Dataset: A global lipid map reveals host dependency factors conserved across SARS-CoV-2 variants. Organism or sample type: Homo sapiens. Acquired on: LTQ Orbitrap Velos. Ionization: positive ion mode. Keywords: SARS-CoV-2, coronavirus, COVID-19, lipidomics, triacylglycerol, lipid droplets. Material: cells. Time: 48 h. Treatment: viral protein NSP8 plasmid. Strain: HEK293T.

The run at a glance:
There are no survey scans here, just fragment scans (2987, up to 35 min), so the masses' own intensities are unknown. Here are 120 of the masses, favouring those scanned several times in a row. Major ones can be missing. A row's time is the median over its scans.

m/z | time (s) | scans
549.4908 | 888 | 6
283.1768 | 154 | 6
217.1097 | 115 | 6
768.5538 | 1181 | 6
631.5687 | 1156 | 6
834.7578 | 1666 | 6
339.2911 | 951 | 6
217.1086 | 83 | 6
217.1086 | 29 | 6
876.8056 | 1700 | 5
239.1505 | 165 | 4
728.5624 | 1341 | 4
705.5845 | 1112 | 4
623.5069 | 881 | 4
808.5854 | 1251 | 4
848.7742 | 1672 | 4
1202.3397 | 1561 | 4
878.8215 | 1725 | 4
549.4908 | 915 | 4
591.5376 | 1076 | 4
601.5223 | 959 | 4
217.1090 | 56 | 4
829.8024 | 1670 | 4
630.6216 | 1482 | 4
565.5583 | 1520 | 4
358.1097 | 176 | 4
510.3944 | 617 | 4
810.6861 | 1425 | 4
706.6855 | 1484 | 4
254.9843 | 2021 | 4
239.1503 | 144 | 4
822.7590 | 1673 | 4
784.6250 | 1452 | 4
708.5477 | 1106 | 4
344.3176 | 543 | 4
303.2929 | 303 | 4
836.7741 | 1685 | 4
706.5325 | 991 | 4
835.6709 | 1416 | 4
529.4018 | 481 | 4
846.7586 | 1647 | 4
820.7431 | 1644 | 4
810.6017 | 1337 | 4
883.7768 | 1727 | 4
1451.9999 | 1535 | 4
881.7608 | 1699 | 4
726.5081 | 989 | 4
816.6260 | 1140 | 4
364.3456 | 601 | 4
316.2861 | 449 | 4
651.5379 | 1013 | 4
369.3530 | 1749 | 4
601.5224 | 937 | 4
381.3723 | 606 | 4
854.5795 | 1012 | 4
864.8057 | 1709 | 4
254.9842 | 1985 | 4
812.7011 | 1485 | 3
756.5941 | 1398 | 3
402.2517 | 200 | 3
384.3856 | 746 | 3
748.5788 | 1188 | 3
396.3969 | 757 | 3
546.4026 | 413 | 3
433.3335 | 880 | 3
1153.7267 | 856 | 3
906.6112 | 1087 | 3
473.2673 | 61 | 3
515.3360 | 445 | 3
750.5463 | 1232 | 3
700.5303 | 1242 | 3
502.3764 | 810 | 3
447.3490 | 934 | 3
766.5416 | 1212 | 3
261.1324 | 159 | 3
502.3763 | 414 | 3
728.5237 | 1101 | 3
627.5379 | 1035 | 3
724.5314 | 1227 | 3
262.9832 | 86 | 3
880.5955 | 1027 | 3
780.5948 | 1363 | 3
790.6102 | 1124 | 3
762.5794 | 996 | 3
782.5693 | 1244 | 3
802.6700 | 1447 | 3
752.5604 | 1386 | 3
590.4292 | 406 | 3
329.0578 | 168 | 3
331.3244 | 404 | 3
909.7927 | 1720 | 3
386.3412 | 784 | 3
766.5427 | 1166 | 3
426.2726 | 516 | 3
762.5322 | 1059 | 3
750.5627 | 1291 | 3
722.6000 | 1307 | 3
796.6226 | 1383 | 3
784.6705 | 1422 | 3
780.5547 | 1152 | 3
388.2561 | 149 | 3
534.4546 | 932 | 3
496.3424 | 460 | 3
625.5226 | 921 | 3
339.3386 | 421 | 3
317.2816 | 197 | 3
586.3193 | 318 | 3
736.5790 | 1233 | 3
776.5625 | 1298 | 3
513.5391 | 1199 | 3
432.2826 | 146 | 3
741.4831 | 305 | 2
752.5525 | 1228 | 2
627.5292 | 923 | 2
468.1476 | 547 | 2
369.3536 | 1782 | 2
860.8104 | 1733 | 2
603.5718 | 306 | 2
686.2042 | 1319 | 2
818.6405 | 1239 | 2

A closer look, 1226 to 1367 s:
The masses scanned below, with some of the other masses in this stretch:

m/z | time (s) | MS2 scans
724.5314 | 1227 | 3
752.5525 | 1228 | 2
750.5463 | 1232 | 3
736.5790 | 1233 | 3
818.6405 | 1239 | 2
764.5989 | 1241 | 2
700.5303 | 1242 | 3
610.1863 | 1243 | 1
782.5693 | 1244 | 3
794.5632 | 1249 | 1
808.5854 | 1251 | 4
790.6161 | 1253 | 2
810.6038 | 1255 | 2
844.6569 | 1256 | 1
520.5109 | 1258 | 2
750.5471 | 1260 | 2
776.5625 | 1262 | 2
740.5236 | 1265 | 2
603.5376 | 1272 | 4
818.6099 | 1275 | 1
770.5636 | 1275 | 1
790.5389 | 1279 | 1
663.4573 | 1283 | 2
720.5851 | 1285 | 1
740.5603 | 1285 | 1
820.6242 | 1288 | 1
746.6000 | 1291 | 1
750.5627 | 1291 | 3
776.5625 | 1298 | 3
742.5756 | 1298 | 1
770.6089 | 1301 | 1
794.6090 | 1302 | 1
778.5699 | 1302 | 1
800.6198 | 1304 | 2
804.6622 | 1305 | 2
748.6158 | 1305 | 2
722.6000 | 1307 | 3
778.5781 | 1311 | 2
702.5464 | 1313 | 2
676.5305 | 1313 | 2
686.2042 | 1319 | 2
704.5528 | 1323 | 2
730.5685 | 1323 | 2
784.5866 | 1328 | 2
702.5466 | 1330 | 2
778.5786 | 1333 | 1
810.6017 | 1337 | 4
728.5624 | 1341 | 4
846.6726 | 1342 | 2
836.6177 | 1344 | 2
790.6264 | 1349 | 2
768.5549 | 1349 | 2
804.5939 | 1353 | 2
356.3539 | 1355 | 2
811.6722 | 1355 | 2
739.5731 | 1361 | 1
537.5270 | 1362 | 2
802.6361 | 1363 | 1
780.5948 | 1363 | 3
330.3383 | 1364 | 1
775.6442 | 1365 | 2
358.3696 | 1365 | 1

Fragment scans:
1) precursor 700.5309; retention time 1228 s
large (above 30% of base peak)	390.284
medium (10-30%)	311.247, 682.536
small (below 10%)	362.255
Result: Best ion formula, uncertain: C39H75NO7P+. This scan alone may not settle the call.

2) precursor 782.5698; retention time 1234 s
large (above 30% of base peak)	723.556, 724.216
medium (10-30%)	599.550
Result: Probably PC O-34:2;O, C42H82NO8P, as [M+Na]+. This scan alone may not settle the call.

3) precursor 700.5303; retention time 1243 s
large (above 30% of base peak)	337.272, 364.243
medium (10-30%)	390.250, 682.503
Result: Ion formula C39H75NO7P+; adduct and structure open. Class: Glycerophospholipids. This scan alone may not settle the call.

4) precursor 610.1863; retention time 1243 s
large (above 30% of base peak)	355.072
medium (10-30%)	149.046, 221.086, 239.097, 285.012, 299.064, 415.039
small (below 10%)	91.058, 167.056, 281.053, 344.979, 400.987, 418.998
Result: Reads as siloxane background ion.

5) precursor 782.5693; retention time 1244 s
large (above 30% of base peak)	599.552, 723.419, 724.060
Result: Ion formula C42H82NNaO8P+; adduct and structure open. This scan alone may not settle the call. Much of the strong signal is not assigned to this ion.

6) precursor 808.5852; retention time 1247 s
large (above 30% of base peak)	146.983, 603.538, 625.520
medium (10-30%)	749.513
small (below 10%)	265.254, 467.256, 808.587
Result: Ion formula C44H84NNaO8P+; adduct and structure open.
Peak formulas, by exact mass: 808.587 = C44H84NNaO8P+ (precursor) | 749.513 = C41H75NaO8P+ (C3H9N lost) | 603.538 = C39H71O4+ | 467.256 = C23H41NaO6P+ | 265.254 = C18H33O+ | 146.983 = C2H5NaO4P+

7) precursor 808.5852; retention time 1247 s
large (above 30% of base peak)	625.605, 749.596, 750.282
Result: Ion formula C44H84NNaO8P+; adduct and structure open. This scan alone may not settle the call.

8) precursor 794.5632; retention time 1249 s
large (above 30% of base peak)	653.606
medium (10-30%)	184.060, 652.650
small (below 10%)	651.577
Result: Best ion formula, uncertain: C45H79NO8P+. The selected precursor is its M+2 isotope peak.

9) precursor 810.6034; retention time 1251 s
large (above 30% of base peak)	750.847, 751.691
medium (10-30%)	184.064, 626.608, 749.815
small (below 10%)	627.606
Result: Best ion formula, uncertain: C46H85NO8P+. This scan alone may not settle the call. Much of the strong signal is not assigned to this ion.

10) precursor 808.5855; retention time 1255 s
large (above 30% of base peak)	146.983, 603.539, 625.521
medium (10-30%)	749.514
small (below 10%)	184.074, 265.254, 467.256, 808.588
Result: Ion formula C44H84NNaO8P+; adduct and structure open. Class: Glycerophospholipids.
Peak formulas, by exact mass: 808.588 = C44H84NNaO8P+ (precursor) | 749.514 = C41H75NaO8P+ (C3H9N lost) | 603.539 = C39H71O4+ | 467.256 = C23H41NaO6P+ | 265.254 = C18H33O+ | 146.983 = C2H5NaO4P+

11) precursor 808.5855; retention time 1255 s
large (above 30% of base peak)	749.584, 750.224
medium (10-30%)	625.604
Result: Ion formula C44H84NNaO8P+; adduct and structure open. This scan alone may not settle the call.

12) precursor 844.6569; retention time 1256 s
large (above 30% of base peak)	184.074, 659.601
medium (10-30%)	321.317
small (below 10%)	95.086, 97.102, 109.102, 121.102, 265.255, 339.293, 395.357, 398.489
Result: Small ions: 121.102 C9H13+, 109.102 C8H13+, 97.102 C7H13+, 95.086 C7H11+.

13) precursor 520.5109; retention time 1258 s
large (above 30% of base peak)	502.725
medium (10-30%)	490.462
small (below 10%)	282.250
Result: Ion formula C34H66NO2+; adduct and structure open. This scan alone may not settle the call. Much of the strong signal is not assigned to this ion.

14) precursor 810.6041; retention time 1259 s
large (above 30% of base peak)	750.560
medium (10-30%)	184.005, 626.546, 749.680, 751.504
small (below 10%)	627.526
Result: Likely formula C46H84NO8P ([M+H]+, ion C46H85NO8P+).
Peak formulas, by exact mass: 750.560 = C44H79O7P+•

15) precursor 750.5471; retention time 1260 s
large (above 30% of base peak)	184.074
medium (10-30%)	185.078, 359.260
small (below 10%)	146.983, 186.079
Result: Best ion formula, uncertain: C43H77NO7P+. Class: Glycerophospholipids.
Peak formulas, by exact mass: 359.260 = C23H35O3+ | 184.074 = C5H15NO4P+

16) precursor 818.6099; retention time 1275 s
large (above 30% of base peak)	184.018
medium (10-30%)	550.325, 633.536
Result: Tentatively the lipid PC O-40:7 (C48H84NO7P, [M+H]+).
Peak formulas, by exact mass: 184.018 = C7H7NO3P+

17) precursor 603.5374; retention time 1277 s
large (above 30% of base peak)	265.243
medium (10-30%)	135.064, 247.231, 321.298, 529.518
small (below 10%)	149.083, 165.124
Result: Best ion formula, uncertain: C39H71O4+. This scan alone may not settle the call. Much of the strong signal is not assigned to this ion.

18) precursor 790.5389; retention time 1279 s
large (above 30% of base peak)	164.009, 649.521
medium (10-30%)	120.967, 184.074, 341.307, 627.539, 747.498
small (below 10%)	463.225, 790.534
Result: Best ion formula, uncertain: C43H78NNaO8P+. This scan alone may not settle the call.
Peak formulas, by exact mass: 790.534 = C43H78NNaO8P+ (precursor) | 747.498 = C41H73NaO8P+ (C2H5N lost) | 627.539 = C41H71O4+ (C2H7NNaO4P lost) | 463.225 = C23H37NaO6P+ | 341.307 = C21H41O3+ | 164.009 = C2H8NNaO4P+

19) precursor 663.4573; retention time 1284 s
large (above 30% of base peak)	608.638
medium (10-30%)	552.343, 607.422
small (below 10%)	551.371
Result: Ion formula C42H64O4P+; adduct and structure open. This scan alone may not settle the call. Much of the strong signal is not assigned to this ion.

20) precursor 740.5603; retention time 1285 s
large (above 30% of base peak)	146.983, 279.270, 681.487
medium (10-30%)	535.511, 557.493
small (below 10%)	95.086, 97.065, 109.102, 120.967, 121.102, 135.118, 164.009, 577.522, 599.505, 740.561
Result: Likely formula C40H80NO7P ([M+Na]+, ion C40H80NNaO7P+). Class: Glycerophospholipids.
Peak formulas, by exact mass: 740.561 = C40H80NNaO7P+ (precursor) | 681.487 = C37H71NaO7P+ (C3H9N lost) | 577.522 = C37H69O4+ | 557.493 = C35H66NaO3+ (C5H14NO4P lost) | 535.511 = C35H67O3+ | 279.270 = C19H35O+ | 164.009 = C2H8NNaO4P+ | 146.983 = C2H5NaO4P+ | 135.118 = C10H15+ | 121.102 = C9H13+ | 109.102 = C8H13+ | 97.065 = C6H9O+ | 95.086 = C7H11+

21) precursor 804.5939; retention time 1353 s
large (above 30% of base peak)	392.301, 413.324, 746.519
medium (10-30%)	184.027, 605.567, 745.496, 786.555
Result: Best ion formula, uncertain: C47H83NO7P+.

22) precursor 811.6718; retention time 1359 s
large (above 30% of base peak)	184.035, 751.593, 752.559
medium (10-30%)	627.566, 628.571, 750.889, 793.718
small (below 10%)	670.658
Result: Best ion formula, uncertain: C47H92N2O6P+. This scan alone may not settle the call.

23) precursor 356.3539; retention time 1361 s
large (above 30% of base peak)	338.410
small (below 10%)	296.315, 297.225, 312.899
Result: Ion formula C22H46NO2+; adduct and structure open. Much of the strong signal is not assigned to this ion.

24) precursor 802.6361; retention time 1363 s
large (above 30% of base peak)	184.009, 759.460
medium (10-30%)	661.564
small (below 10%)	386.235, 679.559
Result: Best ion formula, uncertain: C45H89NO8P+.

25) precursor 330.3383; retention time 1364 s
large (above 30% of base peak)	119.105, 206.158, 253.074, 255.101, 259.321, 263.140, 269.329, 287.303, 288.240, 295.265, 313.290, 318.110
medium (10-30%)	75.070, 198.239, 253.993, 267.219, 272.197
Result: Best ion formula, uncertain: C20H44NO2+. Much of the strong signal is not assigned to this ion.

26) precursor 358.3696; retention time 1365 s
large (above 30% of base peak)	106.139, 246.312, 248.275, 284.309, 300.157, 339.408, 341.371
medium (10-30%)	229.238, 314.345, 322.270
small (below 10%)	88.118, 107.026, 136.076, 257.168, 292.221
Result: Best ion formula, uncertain: C22H48NO2+.

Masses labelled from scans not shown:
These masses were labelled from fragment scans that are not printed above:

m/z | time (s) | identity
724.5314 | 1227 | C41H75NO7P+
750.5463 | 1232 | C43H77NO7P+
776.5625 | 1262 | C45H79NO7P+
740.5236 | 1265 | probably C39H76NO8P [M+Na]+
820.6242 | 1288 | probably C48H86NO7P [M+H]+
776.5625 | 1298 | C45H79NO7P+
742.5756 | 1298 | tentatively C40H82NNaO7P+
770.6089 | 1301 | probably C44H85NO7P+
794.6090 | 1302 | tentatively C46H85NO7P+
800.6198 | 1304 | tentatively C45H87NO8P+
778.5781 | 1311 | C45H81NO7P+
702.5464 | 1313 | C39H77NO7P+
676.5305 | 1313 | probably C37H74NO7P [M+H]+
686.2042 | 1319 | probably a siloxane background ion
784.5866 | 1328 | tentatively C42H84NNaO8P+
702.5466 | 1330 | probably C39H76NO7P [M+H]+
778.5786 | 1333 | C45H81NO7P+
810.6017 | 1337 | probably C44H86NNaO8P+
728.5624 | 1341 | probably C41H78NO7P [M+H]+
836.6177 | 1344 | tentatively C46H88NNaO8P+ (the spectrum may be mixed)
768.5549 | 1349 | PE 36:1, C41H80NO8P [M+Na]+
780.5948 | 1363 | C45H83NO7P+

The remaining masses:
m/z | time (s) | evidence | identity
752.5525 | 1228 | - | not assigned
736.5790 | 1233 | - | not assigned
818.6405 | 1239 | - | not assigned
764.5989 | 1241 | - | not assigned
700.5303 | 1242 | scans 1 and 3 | tentatively C39H75NO7P+
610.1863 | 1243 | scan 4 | probably a siloxane background ion
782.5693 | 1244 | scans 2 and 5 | likely PC O-34:2;O, C42H82NO8P [M+Na]+
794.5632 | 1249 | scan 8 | perhaps an isotope peak of C45H79NO8P+
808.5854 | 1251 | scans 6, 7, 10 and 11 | C44H84NNaO8P+
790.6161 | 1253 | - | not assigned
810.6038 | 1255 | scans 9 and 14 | probably C46H84NO8P [M+H]+
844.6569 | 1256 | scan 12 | not assigned
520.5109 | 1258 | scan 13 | probably C34H66NO2+ (the spectrum may be mixed)
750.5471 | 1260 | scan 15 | tentatively C43H77NO7P+
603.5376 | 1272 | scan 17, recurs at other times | tentatively C39H71O4+ (the spectrum may be mixed) (perhaps background, or a peak's tail)
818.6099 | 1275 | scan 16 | tentatively PC O-40:7, C48H84NO7P [M+H]+
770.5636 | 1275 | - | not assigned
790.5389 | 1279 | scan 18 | tentatively C43H78NNaO8P+
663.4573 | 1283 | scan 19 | probably C42H64O4P+ (the spectrum may be mixed)
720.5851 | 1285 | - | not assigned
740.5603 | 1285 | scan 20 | probably C40H80NO7P [M+Na]+
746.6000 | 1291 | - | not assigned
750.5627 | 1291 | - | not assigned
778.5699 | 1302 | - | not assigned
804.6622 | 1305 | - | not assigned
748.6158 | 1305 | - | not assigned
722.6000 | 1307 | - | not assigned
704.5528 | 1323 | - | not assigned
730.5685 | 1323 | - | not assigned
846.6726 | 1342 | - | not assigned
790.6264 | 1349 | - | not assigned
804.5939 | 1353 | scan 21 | tentatively C47H83NO7P+
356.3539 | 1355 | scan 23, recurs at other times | probably C22H46NO2+ (the spectrum may be mixed) (perhaps background, or a peak's tail)
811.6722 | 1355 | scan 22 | tentatively C47H92N2O6P+
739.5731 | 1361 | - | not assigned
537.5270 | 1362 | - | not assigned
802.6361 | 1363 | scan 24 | tentatively C45H89NO8P+
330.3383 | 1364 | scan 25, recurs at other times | tentatively C20H44NO2+ (the spectrum may be mixed) (perhaps background, or a peak's tail)
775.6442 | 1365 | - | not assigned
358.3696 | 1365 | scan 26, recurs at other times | tentatively C22H48NO2+ (perhaps background, or a peak's tail)